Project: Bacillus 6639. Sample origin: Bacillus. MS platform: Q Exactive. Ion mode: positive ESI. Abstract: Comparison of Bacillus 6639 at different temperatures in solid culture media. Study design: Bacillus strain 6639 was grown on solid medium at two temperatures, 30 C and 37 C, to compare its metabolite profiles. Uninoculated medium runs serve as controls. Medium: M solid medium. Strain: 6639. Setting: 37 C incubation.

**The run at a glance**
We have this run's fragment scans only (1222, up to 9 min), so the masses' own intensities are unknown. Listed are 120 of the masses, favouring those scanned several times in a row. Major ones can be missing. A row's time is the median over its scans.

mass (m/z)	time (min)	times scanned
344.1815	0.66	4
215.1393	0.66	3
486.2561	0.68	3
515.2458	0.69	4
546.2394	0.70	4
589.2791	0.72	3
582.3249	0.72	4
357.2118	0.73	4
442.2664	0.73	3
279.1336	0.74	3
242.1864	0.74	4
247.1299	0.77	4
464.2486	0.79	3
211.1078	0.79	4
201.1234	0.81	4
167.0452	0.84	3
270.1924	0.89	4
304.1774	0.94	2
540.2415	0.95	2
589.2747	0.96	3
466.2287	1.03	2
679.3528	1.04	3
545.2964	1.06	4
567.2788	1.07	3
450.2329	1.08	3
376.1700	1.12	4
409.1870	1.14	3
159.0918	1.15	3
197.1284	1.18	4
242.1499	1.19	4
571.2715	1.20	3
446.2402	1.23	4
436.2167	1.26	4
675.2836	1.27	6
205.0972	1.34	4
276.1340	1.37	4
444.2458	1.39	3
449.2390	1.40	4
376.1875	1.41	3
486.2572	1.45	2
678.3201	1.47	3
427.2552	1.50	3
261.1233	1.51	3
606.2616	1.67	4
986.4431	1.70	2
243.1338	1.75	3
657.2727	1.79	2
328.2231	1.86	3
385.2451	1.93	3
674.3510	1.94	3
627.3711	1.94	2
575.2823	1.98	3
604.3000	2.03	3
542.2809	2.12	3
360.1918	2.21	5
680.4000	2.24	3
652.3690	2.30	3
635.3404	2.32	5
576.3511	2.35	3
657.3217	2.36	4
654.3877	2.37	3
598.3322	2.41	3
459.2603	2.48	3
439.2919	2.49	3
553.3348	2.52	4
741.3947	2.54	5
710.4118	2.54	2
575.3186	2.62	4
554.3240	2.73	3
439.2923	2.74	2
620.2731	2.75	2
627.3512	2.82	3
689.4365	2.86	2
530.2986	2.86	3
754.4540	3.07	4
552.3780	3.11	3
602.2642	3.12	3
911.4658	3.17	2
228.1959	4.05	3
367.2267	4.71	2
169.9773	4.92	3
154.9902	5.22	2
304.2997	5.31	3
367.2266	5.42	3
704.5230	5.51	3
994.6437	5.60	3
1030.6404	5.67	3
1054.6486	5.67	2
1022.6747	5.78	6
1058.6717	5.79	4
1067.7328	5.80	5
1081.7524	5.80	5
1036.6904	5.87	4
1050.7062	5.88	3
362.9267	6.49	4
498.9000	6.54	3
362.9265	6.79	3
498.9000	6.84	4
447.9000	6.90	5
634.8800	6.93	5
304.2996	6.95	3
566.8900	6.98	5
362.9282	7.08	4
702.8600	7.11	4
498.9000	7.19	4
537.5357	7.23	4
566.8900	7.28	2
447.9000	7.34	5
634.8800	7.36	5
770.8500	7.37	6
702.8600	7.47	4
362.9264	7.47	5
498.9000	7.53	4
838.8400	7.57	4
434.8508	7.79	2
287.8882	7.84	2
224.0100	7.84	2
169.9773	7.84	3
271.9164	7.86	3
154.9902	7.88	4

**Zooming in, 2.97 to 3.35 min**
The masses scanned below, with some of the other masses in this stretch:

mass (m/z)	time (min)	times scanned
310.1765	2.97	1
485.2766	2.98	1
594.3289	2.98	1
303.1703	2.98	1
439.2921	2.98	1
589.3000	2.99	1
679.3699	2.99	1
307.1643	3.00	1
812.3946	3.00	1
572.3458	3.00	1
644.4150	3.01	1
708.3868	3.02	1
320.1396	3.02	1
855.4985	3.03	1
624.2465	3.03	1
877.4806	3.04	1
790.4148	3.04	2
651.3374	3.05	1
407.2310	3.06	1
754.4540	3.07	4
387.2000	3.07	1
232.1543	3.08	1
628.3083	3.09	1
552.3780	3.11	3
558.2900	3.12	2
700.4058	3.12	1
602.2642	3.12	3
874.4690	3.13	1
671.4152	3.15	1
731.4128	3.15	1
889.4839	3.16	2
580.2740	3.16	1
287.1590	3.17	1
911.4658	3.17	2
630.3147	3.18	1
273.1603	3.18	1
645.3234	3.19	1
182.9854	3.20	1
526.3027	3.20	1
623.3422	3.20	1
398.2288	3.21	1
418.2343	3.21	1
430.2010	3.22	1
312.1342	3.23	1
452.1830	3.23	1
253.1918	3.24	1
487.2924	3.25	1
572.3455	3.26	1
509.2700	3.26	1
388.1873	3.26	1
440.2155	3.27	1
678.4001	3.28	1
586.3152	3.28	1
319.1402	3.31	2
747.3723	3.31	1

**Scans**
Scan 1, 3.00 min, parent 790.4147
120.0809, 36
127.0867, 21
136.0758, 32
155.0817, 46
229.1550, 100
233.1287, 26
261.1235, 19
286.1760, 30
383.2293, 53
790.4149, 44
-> [M+H]+ of C41H55N7O9; probably CCC(C)C(NC(=O)C1CCCN1C(=O)CNC(=O)C1CCCN1C(=O)C(Cc1ccccc1)NC(=O)C1CCCN1C(=O)C(N)Cc1ccc(O)cc1)C(=O)O or a near isomer. Confidence 0.72.
Fragment ions: 120.0809 C8H10N+; 127.0867 C6H11N2O+; 136.0758 C8H10NO+; 155.0817 C7H11N2O2+; 229.1550 C11H21N2O3+; 233.1287 C13H17N2O2+; 261.1235 C14H17N2O3+; 286.1760 C13H24N3O4+; 383.2293 C18H31N4O5+; 790.4149 precursor

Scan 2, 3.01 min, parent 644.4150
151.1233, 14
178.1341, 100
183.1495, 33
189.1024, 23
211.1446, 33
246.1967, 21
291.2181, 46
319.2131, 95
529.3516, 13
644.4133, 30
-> By mass alone: 151.1233 C9H15N2+.

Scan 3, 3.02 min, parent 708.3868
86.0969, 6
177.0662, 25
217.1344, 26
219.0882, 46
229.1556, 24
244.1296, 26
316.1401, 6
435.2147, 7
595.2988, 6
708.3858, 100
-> By mass alone: 86.0969 C5H12N+.

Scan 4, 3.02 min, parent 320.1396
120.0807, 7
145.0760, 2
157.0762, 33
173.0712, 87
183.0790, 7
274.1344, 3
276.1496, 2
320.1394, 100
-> Ion C19H18N3O2+, likely [M+H]+ of C19H17N3O2; structure open. Confidence 0.86. Likely class: Carboxylic acids and derivatives.
Fragment ions: 120.0807 C8H10N+; 157.0762 C10H9N2+; 173.0712 C10H9N2O+; 320.1394 precursor

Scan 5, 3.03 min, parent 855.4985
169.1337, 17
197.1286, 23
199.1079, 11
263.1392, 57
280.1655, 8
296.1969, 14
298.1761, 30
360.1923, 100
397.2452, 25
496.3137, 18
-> Tentatively CC(C)C(NC(=O)C(NC(=O)C1CCCN1C(=O)C(N)C(C)O)C(C)C)C(=O)NC(C(=O)N1CCCC1C(=O)N1CCCC1C(=O)NC(Cc1ccccc1)C(=O)O)C(C)C or a related isomer (C43H66N8O10, [M+H]+). Confidence 0.64. Likely class: Polypeptides.
Fragment ions: 169.1337 C9H17N2O+; 197.1286 C10H17N2O2+; 199.1079 C9H15N2O3+; 263.1392 C14H19N2O3+; 280.1655 C14H22N3O3+; 296.1969 C15H26N3O3+; 298.1761 C14H24N3O4+; 496.3137 C24H42N5O6+

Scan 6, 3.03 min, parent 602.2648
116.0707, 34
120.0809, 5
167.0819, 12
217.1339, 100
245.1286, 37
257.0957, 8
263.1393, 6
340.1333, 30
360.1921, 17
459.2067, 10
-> Ion C29H40N5O7S+, likely [M+H]+ of C29H39N5O7S; structure open. Confidence 1.00.
Fragment ions: 116.0707 C5H10NO2+; 120.0809 C8H10N+; 167.0819 C8H11N2O2+; 217.1339 C13H17N2O+; 245.1286 C14H17N2O2+; 263.1393 C14H19N2O3+; 340.1333 C15H22N3O4S+; 459.2067 C23H31N4O4S+
Candidates for C29H39N5O7S [M+H]+, with the chance of each: 22% CSCCC(NC(=O)C1CCC(=O)N1)C(=O)N1CCCC1C(=O)NC(Cc1ccccc1)C(=O)N1CCCC1C(=O)O (in silico); 78% not listed

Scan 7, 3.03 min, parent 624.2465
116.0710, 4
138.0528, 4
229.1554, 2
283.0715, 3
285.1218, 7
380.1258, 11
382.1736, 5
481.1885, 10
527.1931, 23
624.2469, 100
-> Ion C29H39N5NaO7S+, likely [M+Na]+ of C29H39N5O7S; structure open. Confidence 0.99.
Fragment ions: 116.0710 C5H10NO2+; 138.0528 C5H9NNaO2+; 285.1218 C14H18N2NaO3+; 481.1885 C23H30N4NaO4S+; 527.1931 C24H32N4NaO6S+ loss of C5H7NO; 624.2469 precursor
Candidates for C29H39N5O7S [M+Na]+, with the chance of each: 18% CSCCC(NC(=O)C1CCC(=O)N1)C(=O)N1CCCC1C(=O)NC(Cc1ccccc1)C(=O)N1CCCC1C(=O)O (in silico); 82% not listed

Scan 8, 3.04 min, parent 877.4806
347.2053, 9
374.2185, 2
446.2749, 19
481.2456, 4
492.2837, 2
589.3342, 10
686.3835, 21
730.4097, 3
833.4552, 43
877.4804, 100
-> Appears at about the same time as scan 5, and the two masses fit one molecule, C43H66N8O10, as [M+H]+ there and [M+Na]+ here. So this ion is probably C43H66N8NaO10+.
Fragment ions: 686.3835 C32H53N7NaO8+; 730.4097 C34H57N7NaO9+; 877.4804 precursor
Candidates for C43H66N8O10 [M+Na]+, with the chance of each: 48% CC(C)C(NC(=O)C(NC(=O)C1CCCN1C(=O)C(N)C(C)O)C(C)C)C(=O)NC(C(=O)N1CCCC1C(=O)N1CCCC1C(=O)NC(Cc1ccccc1)C(=O)O)C(C)C; 52% not listed

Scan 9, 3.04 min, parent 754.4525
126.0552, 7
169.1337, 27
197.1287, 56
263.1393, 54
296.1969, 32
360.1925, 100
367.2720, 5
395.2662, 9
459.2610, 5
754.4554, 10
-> Tentative composition C39H60N7O8+. Confidence 0.69.
Fragment ions: 126.0552 C6H8NO2+; 169.1337 C9H17N2O+; 197.1287 C10H17N2O2+; 263.1393 C14H19N2O3+; 296.1969 C15H26N3O3+; 395.2662 C20H35N4O4+; 459.2610 C24H35N4O5+; 754.4554 precursor
Candidates for C39H59N7O8 [M+H]+, with the chance of each: 7% CC(C)C(NC(=O)C1CCCN1)C(=O)NC(C(=O)NC(C(=O)N1CCCC1C(=O)N1CCCC1C(=O)NC(Cc1ccccc1)C(=O)O)C(C)C)C(C)C (in silico); 3% CC(C)C(N)C(=O)N1CCCC1C(=O)NC(C(=O)NC(C(=O)N1CCCC1C(=O)N1CCCC1C(=O)NC(Cc1ccccc1)C(=O)O)C(C)C)C(C)C (in silico); 90% not listed

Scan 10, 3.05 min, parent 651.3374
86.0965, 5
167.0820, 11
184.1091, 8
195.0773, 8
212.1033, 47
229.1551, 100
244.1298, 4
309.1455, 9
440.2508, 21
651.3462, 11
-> Ion C30H47N6O10+, likely [M+H]+ of C30H46N6O10; structure open. Confidence 0.97.
Fragment ions: 86.0965 C5H12N+; 167.0820 C8H11N2O2+; 195.0773 C9H11N2O3+; 212.1033 C9H14N3O3+; 229.1551 C11H21N2O3+; 244.1298 C10H18N3O4+; 440.2508 C20H34N5O6+

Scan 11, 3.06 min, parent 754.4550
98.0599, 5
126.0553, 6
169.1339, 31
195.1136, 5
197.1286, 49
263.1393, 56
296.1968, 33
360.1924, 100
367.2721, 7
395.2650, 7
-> By mass alone: 169.1339 C9H17N2O+, 126.0553 C6H8NO2+.

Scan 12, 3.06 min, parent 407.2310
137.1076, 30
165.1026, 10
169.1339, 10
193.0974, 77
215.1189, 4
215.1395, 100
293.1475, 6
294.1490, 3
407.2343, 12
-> Ion C20H31N4O5+, likely [M+H]+ of C20H30N4O5; structure open. Confidence 0.81.
Fragment ions: 137.1076 C8H13N2+; 165.1026 C9H13N2O+; 169.1339 C9H17N2O+; 193.0974 C10H13N2O2+; 215.1395 C10H19N2O3+

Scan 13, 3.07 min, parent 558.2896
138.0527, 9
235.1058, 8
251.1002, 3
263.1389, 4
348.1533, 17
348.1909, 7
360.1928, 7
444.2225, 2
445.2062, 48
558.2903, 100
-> Ion C26H41N5NaO7+, likely [M+Na]+ of C26H41N5O7; structure open. Confidence 0.88.
Fragment ions: 138.0527 C5H9NNaO2+; 235.1058 C10H16N2NaO3+; 251.1002 C10H16N2NaO4+; 263.1389 C14H19N2O3+; 348.1533 C15H23N3NaO5+; 445.2062 C20H30N4NaO6+; 558.2903 precursor
Candidates for C26H41N5O7 [M+Na]+, with the chance of each: 9% CCC(C)C(NC(=O)C1CCCN1C(=O)C1CCCN1C(=O)C(NC(=O)C1CCC(=O)N1)C(C)C)C(=O)O (in silico); 4% CC(C)CC(NC(=O)C1CCCN1C(=O)C1CCCN1C(=O)C(NC(=O)C1CCC(=O)N1)C(C)C)C(=O)O (in silico); 87% not listed

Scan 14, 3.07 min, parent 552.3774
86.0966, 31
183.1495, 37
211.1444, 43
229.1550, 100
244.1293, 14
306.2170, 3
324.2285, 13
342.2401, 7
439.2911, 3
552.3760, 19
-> Ion C28H50N5O6+, likely [M+H]+ of C28H49N5O6; structure open. Confidence 1.00. Likely class: Carboxylic acids and derivatives.
Fragment ions: 86.0966 C5H12N+; 183.1495 C10H19N2O+; 211.1444 C11H19N2O2+; 229.1550 C11H21N2O3+; 244.1293 C10H18N3O4+; 324.2285 C17H30N3O3+; 552.3760 precursor
Candidates for C28H49N5O6 [M+H]+, with the chance of each: 33% CC(C)CC(N)C(=O)N1CCCC1C(=O)NC(CC(C)C)C(=O)N1CCCC1C(=O)NC(CC(C)C)C(=O)O; 10% CCC(C)C(N)C(=O)N1CCCC1C(=O)NC(C(=O)N1CCCC1C(=O)NC(C(=O)O)C(C)CC)C(C)CC (in silico); 57% not listed

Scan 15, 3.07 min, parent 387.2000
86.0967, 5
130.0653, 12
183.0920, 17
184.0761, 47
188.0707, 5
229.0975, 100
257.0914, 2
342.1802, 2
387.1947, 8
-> By mass alone: 130.0653 C9H8N+. Formula candidates: C18H28N4NaO4+ 0.19.

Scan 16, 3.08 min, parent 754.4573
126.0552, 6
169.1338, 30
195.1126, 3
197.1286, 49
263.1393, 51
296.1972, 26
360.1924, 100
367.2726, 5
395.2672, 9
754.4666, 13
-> By mass alone: 169.1338 C9H17N2O+, 126.0552 C6H8NO2+.

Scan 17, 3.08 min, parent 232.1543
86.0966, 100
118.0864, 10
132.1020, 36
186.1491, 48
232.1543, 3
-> Composition C11H22NO4+; not identified further. Confidence 1.00. Likely class: Carboxylic acids and derivatives.
Fragment ions: 86.0966 C5H12N+; 118.0864 C5H12NO2+; 132.1020 C6H14NO2+; 186.1491 C10H20NO2+ loss of CH2O2; 232.1543 precursor

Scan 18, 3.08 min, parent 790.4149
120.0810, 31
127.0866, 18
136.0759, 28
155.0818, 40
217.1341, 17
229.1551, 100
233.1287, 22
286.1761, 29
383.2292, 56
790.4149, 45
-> [M+H]+ of C41H55N7O9; probably CCC(C)C(NC(=O)C1CCCN1C(=O)CNC(=O)C1CCCN1C(=O)C(Cc1ccccc1)NC(=O)C1CCCN1C(=O)C(N)Cc1ccc(O)cc1)C(=O)O or a near isomer. Confidence 0.72.
Fragment ions: 120.0810 C8H10N+; 127.0866 C6H11N2O+; 136.0759 C8H10NO+; 155.0818 C7H11N2O2+; 217.1341 C13H17N2O+; 229.1551 C11H21N2O3+; 233.1287 C13H17N2O2+; 286.1761 C13H24N3O4+; 383.2292 C18H31N4O5+; 790.4149 precursor

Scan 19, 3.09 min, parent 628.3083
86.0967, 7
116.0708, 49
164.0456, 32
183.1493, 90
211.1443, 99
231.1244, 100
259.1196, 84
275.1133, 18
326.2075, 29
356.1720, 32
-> Ion C30H42N7O8+, likely [M+H]+ of C30H41N7O8; structure open. Confidence 0.86.
Fragment ions: 86.0967 C5H12N+; 116.0708 C5H10NO2+; 164.0456 C7H6N3O2+; 183.1493 C10H19N2O+; 211.1443 C11H19N2O2+; 231.1244 C12H15N4O+; 259.1196 C13H15N4O2+; 326.2075 C16H28N3O4+; 356.1720 C18H22N5O3+

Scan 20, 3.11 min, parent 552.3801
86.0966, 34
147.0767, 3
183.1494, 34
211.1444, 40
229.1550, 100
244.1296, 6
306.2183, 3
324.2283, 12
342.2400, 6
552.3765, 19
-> By mass alone: 86.0966 C5H12N+. Often a marker: 86.0966 (leucine or isoleucine immonium); isomers are possible. Formula candidates: C33H50N3O4+ 0.26.

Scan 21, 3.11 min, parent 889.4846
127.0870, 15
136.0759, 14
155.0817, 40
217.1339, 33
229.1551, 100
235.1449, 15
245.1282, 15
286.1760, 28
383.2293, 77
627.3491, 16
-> Tentatively CCC(C)C(NC(=O)C1CCCN1C(=O)CNC(=O)C1CCCN1C(=O)C(Cc1ccccc1)NC(=O)C1CCCN1C(=O)C(Cc1ccc(O)cc1)NC(=O)C(N)C(C)C)C(=O)O or a related isomer (C46H64N8O10, [M+H]+). Confidence 0.51. Likely class: Carboxylic acids and derivatives.
Fragment ions: 127.0870 C6H11N2O+; 136.0759 C8H10NO+; 155.0817 C7H11N2O2+; 217.1339 C13H17N2O+; 229.1551 C11H21N2O3+; 235.1449 C13H19N2O2+; 245.1282 C14H17N2O2+; 286.1760 C13H24N3O4+
Candidates for C46H64N8O10 [M+H]+, with the chance of each: 37% CCC(C)C(NC(=O)C1CCCN1C(=O)CNC(=O)C1CCCN1C(=O)C(Cc1ccccc1)NC(=O)C1CCCN1C(=O)C(Cc1ccc(O)cc1)NC(=O)C(N)C(C)C)C(=O)O; 3% CCC(C)C(NC(=O)C1CCCN1C(=O)CNC(=O)C1CCCN1C(=O)C(Cc1ccccc1)NC(=O)C1CCCN1C(=O)C(NC(=O)C(N)Cc1ccc(O)cc1)C(C)C)C(=O)O (in silico); 60% not listed

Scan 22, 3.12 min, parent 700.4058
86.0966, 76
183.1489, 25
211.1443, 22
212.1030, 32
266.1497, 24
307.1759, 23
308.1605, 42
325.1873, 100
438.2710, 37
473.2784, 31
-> Ion C35H54N7O8+, likely [M+H]+ of C35H53N7O8; structure open. Confidence 0.96.
Fragment ions: 86.0966 C5H12N+; 183.1489 C10H19N2O+; 211.1443 C11H19N2O2+; 212.1030 C9H14N3O3+; 266.1497 C13H20N3O3+; 308.1605 C15H22N3O4+; 325.1873 C15H25N4O4+; 438.2710 C21H36N5O5+

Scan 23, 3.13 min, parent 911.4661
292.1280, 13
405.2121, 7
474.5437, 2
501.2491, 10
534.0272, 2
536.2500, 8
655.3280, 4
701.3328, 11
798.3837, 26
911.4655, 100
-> Comes out with scan 21, and the two masses fit one molecule, C46H64N8O10, as [M+H]+ there and [M+Na]+ here. Tentatively CCC(C)C(NC(=O)C1CCCN1C(=O)CNC(=O)C1CCCN1C(=O)C(Cc1ccccc1)NC(=O)C1CCCN1C(=O)C(Cc1ccc(O)cc1)NC(=O)C(N)C(C)C)C(=O)O or a related isomer (C46H64N8O10, [M+Na]+). Confidence 0.56. Likely class: Carboxylic acids and derivatives.
Fragment ions: 292.1280 C13H15N7Na+; 911.4655 precursor

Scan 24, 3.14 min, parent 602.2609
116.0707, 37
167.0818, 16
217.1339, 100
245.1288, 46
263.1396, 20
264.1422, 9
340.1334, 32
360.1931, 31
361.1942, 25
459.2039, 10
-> By mass alone: 167.0818 C8H11N2O2+, 116.0707 C5H10NO2+. Formula candidates: C32H36N5O7+ 0.09.

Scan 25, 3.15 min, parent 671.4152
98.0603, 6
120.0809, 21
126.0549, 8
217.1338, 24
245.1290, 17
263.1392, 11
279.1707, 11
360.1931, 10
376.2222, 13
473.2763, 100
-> Ion C35H55N6O7+, likely [M+H]+ of C35H54N6O7; structure open. Confidence 1.00. Likely class: Polypeptides.
Fragment ions: 98.0603 C5H8NO+; 120.0809 C8H10N+; 126.0549 C6H8NO2+; 217.1338 C13H17N2O+; 245.1290 C14H17N2O2+; 263.1392 C14H19N2O3+; 279.1707 C15H23N2O3+; 473.2763 C25H37N4O5+
Candidates for C35H54N6O7 [M+H]+, with the chance of each: 47% CC(C)CC(NC(=O)C(Cc1ccccc1)NC(=O)C1CCCN1C(=O)C1CCCN1C(=O)C(NC(=O)C(N)C(C)C)C(C)C)C(=O)O; 3% CCC(C)C(NC(=O)C(Cc1ccccc1)NC(=O)C1CCCN1C(=O)C1CCCN1C(=O)C(NC(=O)C(N)C(C)C)C(C)C)C(=O)O (in silico); 50% not listed

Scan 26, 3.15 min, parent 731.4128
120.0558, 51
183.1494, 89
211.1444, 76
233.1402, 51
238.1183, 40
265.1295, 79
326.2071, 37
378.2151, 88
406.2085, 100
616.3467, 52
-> By mass alone: 120.0558 C6H6N3+. Formula candidates: C40H55N6O7+ 0.09.

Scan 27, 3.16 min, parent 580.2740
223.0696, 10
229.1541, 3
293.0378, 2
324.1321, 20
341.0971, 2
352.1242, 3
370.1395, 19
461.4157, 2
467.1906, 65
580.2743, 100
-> Elutes with scan 13, and together they fit one molecule, C26H41N5O7, as [M+Na]+ there and [M+2Na-H]+ here. From this scan alone: Ion C28H39N5NaO7+, likely [M+Na]+ of C28H39N5O7; structure open. Confidence 0.95. Likely class: Polypeptides.
Fragment ions: 223.0696 C8H12N2NaO4+; 229.1541 C11H21N2O3+; 324.1321 C16H19N3NaO3+; 370.1395 C19H20N3O5+; 467.1906 C22H28N4NaO6+; 580.2743 precursor
Candidates for C28H39N5O7 [M+Na]+, with the chance of each: 10% CCC(C)C(NC(=O)C1CCCN1C(=O)C(Cc1ccccc1)NC(=O)C(C)NC(=O)C1CCC(=O)N1)C(=O)O (in silico); 3% CC(C)CC(NC(=O)C1CCCN1C(=O)C(Cc1ccccc1)NC(=O)C(C)NC(=O)C1CCC(=O)N1)C(=O)O (in silico); 87% not listed

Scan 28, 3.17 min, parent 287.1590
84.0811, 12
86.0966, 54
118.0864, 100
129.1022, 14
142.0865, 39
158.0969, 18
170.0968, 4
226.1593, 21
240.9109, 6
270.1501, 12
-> Ion C13H23N2O5+, likely [M+H]+ of C13H22N2O5; structure open. Confidence 0.95. Likely class: Carboxylic acids and derivatives.
Fragment ions: 84.0811 C5H10N+; 86.0966 C5H12N+; 118.0864 C5H12NO2+; 129.1022 C6H13N2O+; 142.0865 C7H12NO2+; 158.0969 C11H12N+; 170.0968 C12H12N+

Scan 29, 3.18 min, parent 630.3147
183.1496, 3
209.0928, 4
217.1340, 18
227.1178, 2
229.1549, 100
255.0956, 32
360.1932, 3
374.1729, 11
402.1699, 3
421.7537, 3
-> Ion C31H44N5O9+, likely [M+H]+ of C31H43N5O9; structure open. Confidence 0.99.
Fragment ions: 209.0928 C10H13N2O3+; 217.1340 C13H17N2O+; 229.1549 C11H21N2O3+

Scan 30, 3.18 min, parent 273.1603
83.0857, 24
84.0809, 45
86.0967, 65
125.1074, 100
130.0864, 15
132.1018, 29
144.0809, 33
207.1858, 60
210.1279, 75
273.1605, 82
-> By mass alone: 144.0809 C10H10N+, 125.1074 C7H13N2+, 86.0967 C5H12N+, 84.0809 C5H10N+, 83.0857 C6H11+. Often a marker: 86.0967 (leucine or isoleucine immonium), 84.0809 (lysine or pipecolate immonium); isomers are possible. Formula candidates: C16H21N2O2+ 0.23.

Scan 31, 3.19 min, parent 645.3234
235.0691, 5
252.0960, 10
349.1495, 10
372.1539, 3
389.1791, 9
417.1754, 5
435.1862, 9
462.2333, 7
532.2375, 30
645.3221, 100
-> Ion C29H46N6NaO9+, likely [M+Na]+ of C29H46N6O9; structure open. Confidence 0.76.
Fragment ions: 235.0691 C9H12N2NaO4+; 252.0960 C9H15N3NaO4+; 372.1539 C17H23N3NaO5+; 417.1754 C18H26N4NaO6+; 462.2333 C20H33N5NaO6+; 532.2375 C23H35N5NaO8+; 645.3221 precursor

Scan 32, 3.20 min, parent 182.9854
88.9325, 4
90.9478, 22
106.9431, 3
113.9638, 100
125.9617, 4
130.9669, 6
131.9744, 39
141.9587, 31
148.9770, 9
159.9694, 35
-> Reads as inorganic or metal-containing ion. Confidence 0.80.

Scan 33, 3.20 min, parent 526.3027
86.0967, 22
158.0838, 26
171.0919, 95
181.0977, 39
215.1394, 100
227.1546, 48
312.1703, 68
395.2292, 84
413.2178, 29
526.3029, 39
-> Tentative composition C28H40N5O5+. Confidence 0.66.
Fragment ions: 86.0967 C5H12N+; 158.0838 C10H10N2+•; 171.0919 C11H11N2+; 181.0977 C9H13N2O2+; 215.1394 C10H19N2O3+; 227.1546 C15H19N2+; 312.1703 C18H22N3O2+; 395.2292 C19H31N4O5+; 413.2178 C22H29N4O4+; 526.3029 precursor
Candidates for C28H39N5O5 [M+H]+, with the chance of each: 11% CC(C)CC1NC(C(=O)NCC(=O)N2CCCC2C(=O)NC(C(=O)O)C(C)C)Cc2c[nH]c3cccc1c23 (in silico); 89% not listed

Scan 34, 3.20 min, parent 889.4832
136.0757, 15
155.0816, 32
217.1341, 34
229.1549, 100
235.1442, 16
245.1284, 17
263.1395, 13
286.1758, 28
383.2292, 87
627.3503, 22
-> Tentatively CCC(C)C(NC(=O)C1CCCN1C(=O)CNC(=O)C1CCCN1C(=O)C(Cc1ccccc1)NC(=O)C1CCCN1C(=O)C(Cc1ccc(O)cc1)NC(=O)C(N)C(C)C)C(=O)O or a related isomer (C46H64N8O10, [M+H]+). Confidence 0.51. Likely class: Carboxylic acids and derivatives.
Fragment ions: 136.0757 C8H10NO+; 155.0816 C7H11N2O2+; 217.1341 C13H17N2O+; 229.1549 C11H21N2O3+; 235.1442 C13H19N2O2+; 245.1284 C14H17N2O2+; 263.1395 C14H19N2O3+; 286.1758 C13H24N3O4+; 627.3503 C32H47N6O7+
Candidates for C46H64N8O10 [M+H]+, with the chance of each: 37% CCC(C)C(NC(=O)C1CCCN1C(=O)CNC(=O)C1CCCN1C(=O)C(Cc1ccccc1)NC(=O)C1CCCN1C(=O)C(Cc1ccc(O)cc1)NC(=O)C(N)C(C)C)C(=O)O; 3% CCC(C)C(NC(=O)C1CCCN1C(=O)CNC(=O)C1CCCN1C(=O)C(Cc1ccccc1)NC(=O)C1CCCN1C(=O)C(NC(=O)C(N)Cc1ccc(O)cc1)C(C)C)C(=O)O (in silico); 60% not listed

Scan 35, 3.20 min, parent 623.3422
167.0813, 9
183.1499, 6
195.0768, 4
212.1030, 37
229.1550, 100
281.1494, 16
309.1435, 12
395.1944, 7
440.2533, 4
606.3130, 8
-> Appears at about the same time as scan 31, and together they fit one molecule, C29H46N6O9, as [M+Na]+ there and [M+H]+ here. So this ion is probably C29H47N6O9+.
Fragment ions: 167.0813 C8H11N2O2+; 183.1499 C10H19N2O+; 212.1030 C9H14N3O3+; 229.1550 C11H21N2O3+; 281.1494 C14H21N2O4+; 309.1435 C13H19N5O4+•; 606.3130 C29H44N5O9+ loss of NH3

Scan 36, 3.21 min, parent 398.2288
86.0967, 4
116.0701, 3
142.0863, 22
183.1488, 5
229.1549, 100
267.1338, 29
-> Ion C19H32N3O6+, likely [M+H]+ of C19H31N3O6; structure open. Confidence 0.88. Likely class: Carboxylic acids and derivatives.
Fragment ions: 86.0967 C5H12N+; 142.0863 C7H12NO2+; 183.1488 C10H19N2O+; 229.1549 C11H21N2O3+; 267.1338 C13H19N2O4+
Candidates for C19H31N3O6 [M+H]+, with the chance of each: 12% CCC(C)C(NC(=O)C1CCCN1C(=O)C1CCCN1C(=O)C(C)O)C(=O)O (in silico); 88% not listed

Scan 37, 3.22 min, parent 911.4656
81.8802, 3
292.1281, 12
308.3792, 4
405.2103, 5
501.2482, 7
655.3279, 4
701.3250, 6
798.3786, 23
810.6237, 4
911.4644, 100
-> Elutes with scan 21, and the two masses fit one molecule, C46H64N8O10, as [M+H]+ there and [M+Na]+ here. Tentatively CCC(C)C(NC(=O)C1CCCN1C(=O)CNC(=O)C1CCCN1C(=O)C(Cc1ccccc1)NC(=O)C1CCCN1C(=O)C(Cc1ccc(O)cc1)NC(=O)C(N)C(C)C)C(=O)O or a related isomer (C46H64N8O10, [M+Na]+). Confidence 0.54. Likely class: Carboxylic acids and derivatives.
Fragment ions: 292.1281 C13H15N7Na+; 798.3786 C40H53N7NaO9+; 911.4644 precursor

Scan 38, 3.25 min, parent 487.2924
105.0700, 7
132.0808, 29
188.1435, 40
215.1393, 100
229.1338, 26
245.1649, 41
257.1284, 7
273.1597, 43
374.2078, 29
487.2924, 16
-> Ion C26H39N4O5+, likely [M+H]+ of C26H38N4O5; structure open. Confidence 0.78.
Fragment ions: 105.0700 C8H9+; 132.0808 C9H10N+; 188.1435 C13H18N+; 215.1393 C10H19N2O3+; 229.1338 C14H17N2O+; 245.1649 C15H21N2O+; 257.1284 C15H17N2O2+; 273.1597 C16H21N2O2+; 374.2078 C20H28N3O4+; 487.2924 precursor

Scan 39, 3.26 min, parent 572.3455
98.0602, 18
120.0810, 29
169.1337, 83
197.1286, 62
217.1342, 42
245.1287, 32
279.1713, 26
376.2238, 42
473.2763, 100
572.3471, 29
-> Tentatively CC(C)CC(NC(=O)C(Cc1ccccc1)NC(=O)C1CCCN1C(=O)C1CCCN1C(=O)C(N)C(C)C)C(=O)O or a related isomer (C30H45N5O6, [M+H]+). Confidence 0.57. Likely class: Polypeptides.
Fragment ions: 98.0602 C5H8NO+; 120.0810 C8H10N+; 169.1337 C9H17N2O+; 197.1286 C10H17N2O2+; 217.1342 C13H17N2O+; 245.1287 C14H17N2O2+; 279.1713 C15H23N2O3+; 376.2238 C20H30N3O4+; 473.2763 C25H37N4O5+ loss of C5H9NO; 572.3471 precursor

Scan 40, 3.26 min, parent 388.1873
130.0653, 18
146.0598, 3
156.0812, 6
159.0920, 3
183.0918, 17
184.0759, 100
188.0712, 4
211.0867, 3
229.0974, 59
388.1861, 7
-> Formula candidates: C20H26N3O5+ 0.77. If right, neutral C20H25N3O5, [M+H]+. If C20H26N3O5+: assigned ions: 229.0974 C13H13N2O2+, 184.0759 C12H10NO+, 183.0918 C12H11N2+, 156.0812 C11H10N+, 130.0653 C9H8N+.

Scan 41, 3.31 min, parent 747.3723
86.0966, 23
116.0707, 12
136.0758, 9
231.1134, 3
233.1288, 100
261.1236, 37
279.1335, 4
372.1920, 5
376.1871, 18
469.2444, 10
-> Ion C39H51N6O9+, likely [M+H]+ of C39H50N6O9; structure open. Confidence 0.97. Likely class: Polypeptides.
Fragment ions: 86.0966 C5H12N+; 116.0707 C5H10NO2+; 136.0758 C8H10NO+; 233.1288 C13H17N2O2+; 261.1236 C14H17N2O3+; 372.1920 C20H26N3O4+; 376.1871 C19H26N3O5+
Candidates for C39H50N6O9 [M+H]+, with the chance of each: 18% CC(C)CC(NC(=O)C(Cc1ccccc1)NC(=O)C1CCC(=O)N1)C(=O)N1CCCC1C(=O)NC(Cc1ccc(O)cc1)C(=O)N1CCCC1C(=O)O (in silico); 82% not listed

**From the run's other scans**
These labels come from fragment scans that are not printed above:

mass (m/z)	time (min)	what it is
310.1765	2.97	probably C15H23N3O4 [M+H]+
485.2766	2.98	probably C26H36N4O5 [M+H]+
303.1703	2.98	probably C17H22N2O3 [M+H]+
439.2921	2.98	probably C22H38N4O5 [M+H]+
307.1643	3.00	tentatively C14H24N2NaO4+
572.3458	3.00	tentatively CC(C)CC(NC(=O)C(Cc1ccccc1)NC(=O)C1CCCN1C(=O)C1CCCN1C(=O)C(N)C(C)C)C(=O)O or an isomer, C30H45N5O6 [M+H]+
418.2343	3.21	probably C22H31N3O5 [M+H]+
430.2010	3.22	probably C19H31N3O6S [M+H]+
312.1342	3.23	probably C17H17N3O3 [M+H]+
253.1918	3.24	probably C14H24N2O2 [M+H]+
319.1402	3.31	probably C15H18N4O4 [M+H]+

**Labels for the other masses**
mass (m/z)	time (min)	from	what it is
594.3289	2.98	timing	probably [M+Na]+ of the molecule that gives 572.3458 (C30H45N5O6)
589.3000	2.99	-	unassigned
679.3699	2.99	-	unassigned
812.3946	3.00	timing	probably [M+Na]+ of the molecule that gives 790.4148 (C41H55N7O9)
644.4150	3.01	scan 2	unassigned
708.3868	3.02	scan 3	unassigned
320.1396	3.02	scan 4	probably C19H17N3O2 [M+H]+
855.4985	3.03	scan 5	tentatively CC(C)C(NC(=O)C(NC(=O)C1CCCN1C(=O)C(N)C(C)O)C(C)C)C(=O)NC(C(=O)N1CCCC1C(=O)N1CCCC1C(=O)NC(Cc1ccccc1)C(=O)O)C(C)C or an isomer, C43H66N8O10 [M+H]+
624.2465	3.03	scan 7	probably C29H39N5O7S [M+Na]+
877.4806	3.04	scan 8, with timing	probably [M+Na]+ of the molecule that gives 855.4985 (C43H66N8O10)
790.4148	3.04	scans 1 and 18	likely CCC(C)C(NC(=O)C1CCCN1C(=O)CNC(=O)C1CCCN1C(=O)C(Cc1ccccc1)NC(=O)C1CCCN1C(=O)C(N)Cc1ccc(O)cc1)C(=O)O or an isomer, C41H55N7O9 [M+H]+
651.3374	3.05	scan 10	probably C30H46N6O10 [M+H]+
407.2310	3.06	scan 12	probably C20H30N4O5 [M+H]+
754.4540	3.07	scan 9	tentatively C39H60N7O8+
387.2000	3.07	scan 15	unassigned
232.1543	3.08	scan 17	C11H22NO4+
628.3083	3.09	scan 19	probably C30H41N7O8 [M+H]+
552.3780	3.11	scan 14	probably C28H49N5O6 [M+H]+
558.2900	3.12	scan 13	probably C26H41N5O7 [M+Na]+
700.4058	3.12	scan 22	probably C35H53N7O8 [M+H]+
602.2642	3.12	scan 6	probably C29H39N5O7S [M+H]+
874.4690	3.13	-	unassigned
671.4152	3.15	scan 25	probably C35H54N6O7 [M+H]+
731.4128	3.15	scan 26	unassigned
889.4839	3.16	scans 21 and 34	tentatively CCC(C)C(NC(=O)C1CCCN1C(=O)CNC(=O)C1CCCN1C(=O)C(Cc1ccccc1)NC(=O)C1CCCN1C(=O)C(Cc1ccc(O)cc1)NC(=O)C(N)C(C)C)C(=O)O or an isomer, C46H64N8O10 [M+H]+
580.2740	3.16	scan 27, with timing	probably C28H39N5O7 [M+Na]+, though it may just be [M+2Na-H]+ of the molecule that gives 558.2900 (C26H41N5O7)
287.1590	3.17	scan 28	probably C13H22N2O5 [M+H]+
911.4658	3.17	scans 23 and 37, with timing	probably [M+Na]+ of the molecule that gives 889.4839 (C46H64N8O10)
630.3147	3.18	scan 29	probably C31H43N5O9 [M+H]+
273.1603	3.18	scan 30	unassigned
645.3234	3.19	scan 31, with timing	probably [M+Na]+ of the molecule that gives 623.3422 (C29H46N6O9)
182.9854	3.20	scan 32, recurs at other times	probably an inorganic or metal-containing ion (perhaps background, or a peak's tail)
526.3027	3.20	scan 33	tentatively C28H40N5O5+
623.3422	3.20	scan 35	probably C29H46N6O9 [M+H]+
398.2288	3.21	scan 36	probably C19H31N3O6 [M+H]+
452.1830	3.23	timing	probably [M+Na]+ of the molecule that gives 430.2010 (C19H31N3O6S)
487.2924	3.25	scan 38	probably C26H38N4O5 [M+H]+
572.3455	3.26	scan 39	tentatively CC(C)CC(NC(=O)C(Cc1ccccc1)NC(=O)C1CCCN1C(=O)C1CCCN1C(=O)C(N)C(C)C)C(=O)O or an isomer, C30H45N5O6 [M+H]+
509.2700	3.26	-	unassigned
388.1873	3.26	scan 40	unassigned
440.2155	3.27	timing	probably [M+Na]+ of the molecule that gives 418.2343 (C22H31N3O5)
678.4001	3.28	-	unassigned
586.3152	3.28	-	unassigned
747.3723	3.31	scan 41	probably C39H50N6O9 [M+H]+

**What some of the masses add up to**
- At 3.00 min, 2 masses probably come from one molecule, tentatively CC(C)CC(NC(=O)C(Cc1ccccc1)NC(=O)C1CCCN1C(=O)C1CCCN1C(=O)C(N)C(C)C)C(=O)O or an isomer (C30H45N5O6): 572.3458 [M+H]+ and 594.3289 [M+Na]+.
- At 3.03 min, 2 masses probably come from one molecule, tentatively CC(C)C(NC(=O)C(NC(=O)C1CCCN1C(=O)C(N)C(C)O)C(C)C)C(=O)NC(C(=O)N1CCCC1C(=O)N1CCCC1C(=O)NC(Cc1ccccc1)C(=O)O)C(C)C or an isomer (C43H66N8O10): 855.4985 [M+H]+ and 877.4806 [M+Na]+.
- At 3.04 min, 2 masses probably come from one molecule, likely CCC(C)C(NC(=O)C1CCCN1C(=O)CNC(=O)C1CCCN1C(=O)C(Cc1ccccc1)NC(=O)C1CCCN1C(=O)C(N)Cc1ccc(O)cc1)C(=O)O or an isomer (C41H55N7O9): 790.4148 [M+H]+ and 812.3946 [M+Na]+.
- At 3.16 min, 2 masses probably come from one molecule, tentatively CCC(C)C(NC(=O)C1CCCN1C(=O)CNC(=O)C1CCCN1C(=O)C(Cc1ccccc1)NC(=O)C1CCCN1C(=O)C(Cc1ccc(O)cc1)NC(=O)C(N)C(C)C)C(=O)O or an isomer (C46H64N8O10): 889.4839 [M+H]+ and 911.4658 [M+Na]+.
- At 3.20 min, 2 masses probably come from one molecule, C29H46N6O9: 623.3422 [M+H]+ and 645.3234 [M+Na]+.
- At 3.21 min, 2 masses probably come from one molecule, C22H31N3O5: 418.2343 [M+H]+ and 440.2155 [M+Na]+.
- At 3.22 min, 2 masses probably come from one molecule, C19H31N3O6S: 430.2010 [M+H]+ and 452.1830 [M+Na]+.